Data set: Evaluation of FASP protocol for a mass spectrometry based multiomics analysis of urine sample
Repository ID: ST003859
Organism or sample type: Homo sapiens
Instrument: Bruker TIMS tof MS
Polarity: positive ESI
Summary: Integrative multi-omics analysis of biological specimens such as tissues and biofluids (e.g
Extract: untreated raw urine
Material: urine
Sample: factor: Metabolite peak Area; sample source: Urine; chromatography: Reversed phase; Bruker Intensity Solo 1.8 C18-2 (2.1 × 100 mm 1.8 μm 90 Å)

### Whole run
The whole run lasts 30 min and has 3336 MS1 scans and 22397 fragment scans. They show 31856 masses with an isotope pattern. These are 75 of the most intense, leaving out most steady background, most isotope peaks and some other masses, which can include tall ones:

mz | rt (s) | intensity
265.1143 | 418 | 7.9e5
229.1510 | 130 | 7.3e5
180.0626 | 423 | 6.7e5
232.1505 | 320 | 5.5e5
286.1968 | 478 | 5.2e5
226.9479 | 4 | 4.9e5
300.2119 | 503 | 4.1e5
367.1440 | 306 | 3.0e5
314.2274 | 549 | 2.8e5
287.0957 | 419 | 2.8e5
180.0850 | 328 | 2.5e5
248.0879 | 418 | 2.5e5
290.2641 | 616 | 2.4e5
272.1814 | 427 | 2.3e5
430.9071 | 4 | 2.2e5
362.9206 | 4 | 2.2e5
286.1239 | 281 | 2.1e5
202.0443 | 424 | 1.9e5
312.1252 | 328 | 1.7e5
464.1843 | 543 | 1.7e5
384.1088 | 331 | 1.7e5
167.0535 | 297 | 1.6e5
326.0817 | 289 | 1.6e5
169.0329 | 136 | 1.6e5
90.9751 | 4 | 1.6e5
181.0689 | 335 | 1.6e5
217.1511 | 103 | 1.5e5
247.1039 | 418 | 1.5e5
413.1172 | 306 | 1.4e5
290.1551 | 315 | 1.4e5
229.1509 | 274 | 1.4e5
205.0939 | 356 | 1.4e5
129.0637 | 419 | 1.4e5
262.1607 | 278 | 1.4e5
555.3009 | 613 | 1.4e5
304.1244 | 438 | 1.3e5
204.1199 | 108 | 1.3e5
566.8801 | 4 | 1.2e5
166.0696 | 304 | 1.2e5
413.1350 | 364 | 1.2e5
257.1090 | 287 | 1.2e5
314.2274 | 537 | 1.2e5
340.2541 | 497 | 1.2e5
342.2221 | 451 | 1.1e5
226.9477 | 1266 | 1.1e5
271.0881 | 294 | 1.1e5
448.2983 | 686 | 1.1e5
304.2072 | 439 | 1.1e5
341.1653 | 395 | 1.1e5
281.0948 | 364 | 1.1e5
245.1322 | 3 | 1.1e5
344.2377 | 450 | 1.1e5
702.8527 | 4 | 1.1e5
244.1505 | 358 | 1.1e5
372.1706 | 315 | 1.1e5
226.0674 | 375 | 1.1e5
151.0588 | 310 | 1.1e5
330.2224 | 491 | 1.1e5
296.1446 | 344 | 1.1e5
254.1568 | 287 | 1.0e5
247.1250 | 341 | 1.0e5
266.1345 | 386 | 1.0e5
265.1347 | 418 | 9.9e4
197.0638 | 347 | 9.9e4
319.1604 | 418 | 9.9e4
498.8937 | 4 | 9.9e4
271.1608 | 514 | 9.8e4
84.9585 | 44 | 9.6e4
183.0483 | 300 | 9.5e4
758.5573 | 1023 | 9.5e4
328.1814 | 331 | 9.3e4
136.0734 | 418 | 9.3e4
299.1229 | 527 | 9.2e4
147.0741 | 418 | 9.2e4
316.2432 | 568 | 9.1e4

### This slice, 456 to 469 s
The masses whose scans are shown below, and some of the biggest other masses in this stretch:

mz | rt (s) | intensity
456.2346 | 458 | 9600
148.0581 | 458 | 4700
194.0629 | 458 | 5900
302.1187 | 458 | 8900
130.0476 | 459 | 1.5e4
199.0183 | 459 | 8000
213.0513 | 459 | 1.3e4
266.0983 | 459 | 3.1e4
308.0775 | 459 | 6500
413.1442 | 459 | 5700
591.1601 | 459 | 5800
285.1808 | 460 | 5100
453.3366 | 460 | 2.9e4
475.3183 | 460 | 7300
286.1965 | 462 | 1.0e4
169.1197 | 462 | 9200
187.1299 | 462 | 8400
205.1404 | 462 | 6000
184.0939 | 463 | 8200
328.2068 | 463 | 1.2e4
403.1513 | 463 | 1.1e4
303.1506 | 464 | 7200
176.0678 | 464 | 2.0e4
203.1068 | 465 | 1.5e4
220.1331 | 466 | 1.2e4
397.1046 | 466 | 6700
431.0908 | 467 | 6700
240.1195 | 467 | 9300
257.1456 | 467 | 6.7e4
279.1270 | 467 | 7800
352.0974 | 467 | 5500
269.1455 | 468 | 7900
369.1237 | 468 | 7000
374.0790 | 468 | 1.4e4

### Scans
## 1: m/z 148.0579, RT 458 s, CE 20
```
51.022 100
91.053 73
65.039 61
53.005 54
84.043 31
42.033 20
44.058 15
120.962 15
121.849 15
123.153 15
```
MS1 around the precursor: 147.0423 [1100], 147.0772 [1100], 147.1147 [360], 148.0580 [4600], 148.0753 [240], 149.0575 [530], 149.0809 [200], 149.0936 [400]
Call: Ion formula C5H10NO4+; adduct and structure open. A better scan would help confirm this.

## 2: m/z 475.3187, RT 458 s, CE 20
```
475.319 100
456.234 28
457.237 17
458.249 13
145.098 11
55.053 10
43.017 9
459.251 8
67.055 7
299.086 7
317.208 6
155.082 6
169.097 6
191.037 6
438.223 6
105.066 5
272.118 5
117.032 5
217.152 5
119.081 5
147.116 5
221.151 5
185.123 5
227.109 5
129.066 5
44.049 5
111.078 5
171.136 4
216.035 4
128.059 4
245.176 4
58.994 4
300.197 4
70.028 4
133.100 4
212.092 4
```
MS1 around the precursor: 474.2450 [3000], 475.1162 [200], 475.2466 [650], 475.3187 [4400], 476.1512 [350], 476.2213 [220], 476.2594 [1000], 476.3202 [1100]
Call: Small ions: 70.028 C3H4NO+, 67.055 C5H7+, 55.053 C4H7+, 44.049 C2H6N+, 43.017 C2H3O+. No formula scored well. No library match.

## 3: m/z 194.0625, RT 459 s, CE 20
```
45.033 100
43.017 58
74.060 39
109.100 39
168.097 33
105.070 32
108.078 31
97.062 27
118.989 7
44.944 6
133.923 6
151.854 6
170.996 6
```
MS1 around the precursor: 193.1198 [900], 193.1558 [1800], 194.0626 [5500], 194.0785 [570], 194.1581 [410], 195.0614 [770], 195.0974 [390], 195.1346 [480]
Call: Candidate ion formulas, none certain: C10H12NOS+, score 0.70. Top candidate: [M+H]+ of C10H11NOS. Assuming C10H12NOS+: assigned ions: 105.070 C8H9+, 74.060 C3H8NO+, 45.033 C2H5O+, 43.017 C2H3O+. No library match.

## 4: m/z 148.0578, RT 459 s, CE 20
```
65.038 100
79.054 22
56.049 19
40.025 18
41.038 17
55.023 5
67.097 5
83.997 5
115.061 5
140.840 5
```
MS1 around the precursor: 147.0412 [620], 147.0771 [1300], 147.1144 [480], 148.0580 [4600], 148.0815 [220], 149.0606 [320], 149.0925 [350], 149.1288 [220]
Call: Ion formula probably C5H10NO4+. A better scan would help confirm this.

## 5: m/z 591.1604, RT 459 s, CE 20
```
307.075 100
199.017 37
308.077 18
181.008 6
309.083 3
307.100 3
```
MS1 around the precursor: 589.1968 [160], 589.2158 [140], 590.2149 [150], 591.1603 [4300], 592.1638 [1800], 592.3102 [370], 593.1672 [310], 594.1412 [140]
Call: Ion formula probably C26H32NaO14+.
Peak assignments:
181.008 = C6H6NaO5+

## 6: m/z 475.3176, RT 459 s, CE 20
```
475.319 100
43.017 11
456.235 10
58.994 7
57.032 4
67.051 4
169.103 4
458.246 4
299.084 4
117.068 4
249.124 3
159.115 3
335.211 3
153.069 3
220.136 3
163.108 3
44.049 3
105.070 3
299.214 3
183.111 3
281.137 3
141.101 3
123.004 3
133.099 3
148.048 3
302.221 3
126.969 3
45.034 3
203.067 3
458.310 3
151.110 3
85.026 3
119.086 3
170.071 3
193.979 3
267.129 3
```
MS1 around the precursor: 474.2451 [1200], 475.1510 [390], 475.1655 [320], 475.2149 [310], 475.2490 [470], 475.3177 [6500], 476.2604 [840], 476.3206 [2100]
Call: Small ions: 57.032 C3H5O+, 45.034 C2H5O+, 44.049 C2H6N+, 43.017 C2H3O+. No formula scored well. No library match.

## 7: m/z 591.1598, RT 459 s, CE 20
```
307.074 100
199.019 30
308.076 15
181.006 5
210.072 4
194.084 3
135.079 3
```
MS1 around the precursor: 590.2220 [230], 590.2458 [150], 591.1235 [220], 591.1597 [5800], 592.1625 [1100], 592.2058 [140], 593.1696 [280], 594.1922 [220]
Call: Ion formula probably C26H32NaO14+.
Peak assignments:
199.019 = C6H8NaO6+

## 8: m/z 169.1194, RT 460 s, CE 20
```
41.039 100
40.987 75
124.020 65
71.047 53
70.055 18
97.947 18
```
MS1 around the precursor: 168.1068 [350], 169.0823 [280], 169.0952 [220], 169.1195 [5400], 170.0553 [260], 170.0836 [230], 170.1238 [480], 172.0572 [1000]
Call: Ion formula C10H17O2+; adduct and structure open. A better scan would help confirm this.

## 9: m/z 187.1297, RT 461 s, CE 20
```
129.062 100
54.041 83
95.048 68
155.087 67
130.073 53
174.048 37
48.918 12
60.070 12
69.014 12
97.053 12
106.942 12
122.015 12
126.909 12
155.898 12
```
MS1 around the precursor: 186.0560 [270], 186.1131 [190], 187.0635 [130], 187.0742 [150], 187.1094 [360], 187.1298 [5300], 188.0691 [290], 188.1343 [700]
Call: Ion formula C10H19O3+; adduct and structure open. A better scan would help confirm this. Much of the strong signal is not assigned to this ion.

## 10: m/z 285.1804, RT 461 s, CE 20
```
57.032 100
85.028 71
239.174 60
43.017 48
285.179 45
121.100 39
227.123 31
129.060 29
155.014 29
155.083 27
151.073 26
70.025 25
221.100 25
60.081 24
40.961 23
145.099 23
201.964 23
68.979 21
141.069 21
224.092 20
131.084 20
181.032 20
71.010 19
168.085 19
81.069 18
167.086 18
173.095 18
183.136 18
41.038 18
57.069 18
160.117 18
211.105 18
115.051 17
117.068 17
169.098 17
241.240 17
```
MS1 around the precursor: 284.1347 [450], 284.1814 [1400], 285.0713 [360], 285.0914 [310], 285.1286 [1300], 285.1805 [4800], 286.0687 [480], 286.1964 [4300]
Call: Ion formula probably C19H25O2+. A better scan would help confirm this.

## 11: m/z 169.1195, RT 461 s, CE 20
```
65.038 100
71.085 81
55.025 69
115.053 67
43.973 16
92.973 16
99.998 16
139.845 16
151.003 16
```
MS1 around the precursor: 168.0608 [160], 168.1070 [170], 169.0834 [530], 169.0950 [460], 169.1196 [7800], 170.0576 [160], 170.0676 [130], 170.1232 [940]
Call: Ion formula C10H17O2+; adduct and structure open. A better scan would help confirm this. Much of the strong signal is not assigned to this ion.

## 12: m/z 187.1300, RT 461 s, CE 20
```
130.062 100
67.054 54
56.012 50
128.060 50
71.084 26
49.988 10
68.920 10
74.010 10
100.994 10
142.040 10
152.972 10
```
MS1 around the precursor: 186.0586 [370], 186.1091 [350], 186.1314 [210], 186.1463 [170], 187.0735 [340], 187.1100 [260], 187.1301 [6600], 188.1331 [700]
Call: Ion formula C10H19O3+; adduct and structure open. A better scan would help confirm this.
Peak assignments:
71.084 = C5H11+
67.054 = C5H7+

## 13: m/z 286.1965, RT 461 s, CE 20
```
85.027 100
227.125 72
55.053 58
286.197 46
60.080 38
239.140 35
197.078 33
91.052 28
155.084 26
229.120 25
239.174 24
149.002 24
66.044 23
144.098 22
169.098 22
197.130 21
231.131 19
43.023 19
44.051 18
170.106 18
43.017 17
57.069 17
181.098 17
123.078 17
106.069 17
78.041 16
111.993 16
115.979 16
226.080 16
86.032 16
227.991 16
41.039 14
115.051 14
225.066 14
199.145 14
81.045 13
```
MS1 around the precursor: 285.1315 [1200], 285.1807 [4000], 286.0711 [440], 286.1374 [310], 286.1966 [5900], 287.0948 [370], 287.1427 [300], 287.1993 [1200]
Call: Ion formula C15H28NO4+; adduct and structure open. A better scan would help confirm this.

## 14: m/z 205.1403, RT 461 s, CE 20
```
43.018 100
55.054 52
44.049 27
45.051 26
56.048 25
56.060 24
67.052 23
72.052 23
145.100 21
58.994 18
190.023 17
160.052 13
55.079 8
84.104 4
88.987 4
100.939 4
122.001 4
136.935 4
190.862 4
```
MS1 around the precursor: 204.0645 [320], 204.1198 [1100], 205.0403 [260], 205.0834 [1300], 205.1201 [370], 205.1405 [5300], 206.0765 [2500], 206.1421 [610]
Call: Ion formula probably C10H21O4+. A better scan would help confirm this.
Peak assignments:
67.052 = C5H7+
55.054 = C4H7+
43.018 = C2H3O+

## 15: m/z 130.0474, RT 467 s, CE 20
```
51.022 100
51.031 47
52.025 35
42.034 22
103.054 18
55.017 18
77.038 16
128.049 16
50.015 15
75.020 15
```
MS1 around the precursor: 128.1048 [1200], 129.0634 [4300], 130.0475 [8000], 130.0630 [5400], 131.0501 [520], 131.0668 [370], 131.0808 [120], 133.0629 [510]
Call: Ion C5H8NO3+, likely [M+H]+ of C5H7NO3; structure open. A better scan would help confirm this.
Candidates for C5H7NO3 [M+H]+, with the chance of each:
Pyroglutamic acid, O=C1CCC(C(=O)O)N1: 0.09
4-hydroxy-2,3-dihydro-1H-pyrrole-2-carboxylic acid, O=C(O)C1CC(O)=CN1: 0.04
none of these: 0.87
Peak assignments:
55.017 = C3H3O+
51.022 = C4H3+
42.034 = C2H4N+

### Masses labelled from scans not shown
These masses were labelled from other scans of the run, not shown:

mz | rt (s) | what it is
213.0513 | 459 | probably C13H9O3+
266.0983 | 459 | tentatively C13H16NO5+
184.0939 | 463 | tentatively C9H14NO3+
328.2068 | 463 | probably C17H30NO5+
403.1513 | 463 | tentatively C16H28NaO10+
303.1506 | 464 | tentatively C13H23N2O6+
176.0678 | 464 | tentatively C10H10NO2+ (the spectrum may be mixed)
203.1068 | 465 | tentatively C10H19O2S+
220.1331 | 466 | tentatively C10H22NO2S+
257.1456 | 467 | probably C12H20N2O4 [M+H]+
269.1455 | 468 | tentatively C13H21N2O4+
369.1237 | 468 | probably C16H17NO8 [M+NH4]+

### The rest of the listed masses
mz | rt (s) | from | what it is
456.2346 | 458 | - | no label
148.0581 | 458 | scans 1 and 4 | probably C5H10NO4+
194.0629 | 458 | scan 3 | no label
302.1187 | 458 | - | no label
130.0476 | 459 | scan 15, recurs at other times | probably C5H7NO3 [M+H]+ (perhaps background, or a peak's tail)
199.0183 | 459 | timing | probably an in-source fragment of the molecule that gives 591.1601 (tentatively C26H32NaO14+)
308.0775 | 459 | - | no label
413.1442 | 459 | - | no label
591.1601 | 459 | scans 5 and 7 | tentatively C26H32NaO14+
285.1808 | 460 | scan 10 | tentatively C19H25O2+
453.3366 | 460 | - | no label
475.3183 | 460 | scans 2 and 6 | no label
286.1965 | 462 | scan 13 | probably C15H28NO4+
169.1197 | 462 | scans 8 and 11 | probably C10H17O2+
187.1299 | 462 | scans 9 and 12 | probably C10H19O3+ (the spectrum may be mixed)
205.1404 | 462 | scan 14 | tentatively C10H21O4+
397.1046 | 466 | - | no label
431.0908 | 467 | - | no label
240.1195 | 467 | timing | probably [M+H-NH3]+ of the molecule that gives 257.1456 (C12H20N2O4)
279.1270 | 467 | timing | probably [M+Na]+ of the molecule that gives 257.1456 (C12H20N2O4)
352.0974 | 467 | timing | probably [M+H]+ of the molecule that gives 369.1237 (C16H17NO8)
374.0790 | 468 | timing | probably [M+Na]+ of the molecule that gives 369.1237 (C16H17NO8)

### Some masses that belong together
- At 467 s, 3 masses probably come from one molecule, C12H20N2O4: 257.1456 [M+H]+, 279.1270 [M+Na]+ and 240.1195 [M+H-NH3]+.
- At 468 s, 3 masses probably come from one molecule, C16H17NO8: 369.1237 [M+NH4]+, 352.0974 [M+H]+ and 374.0790 [M+Na]+.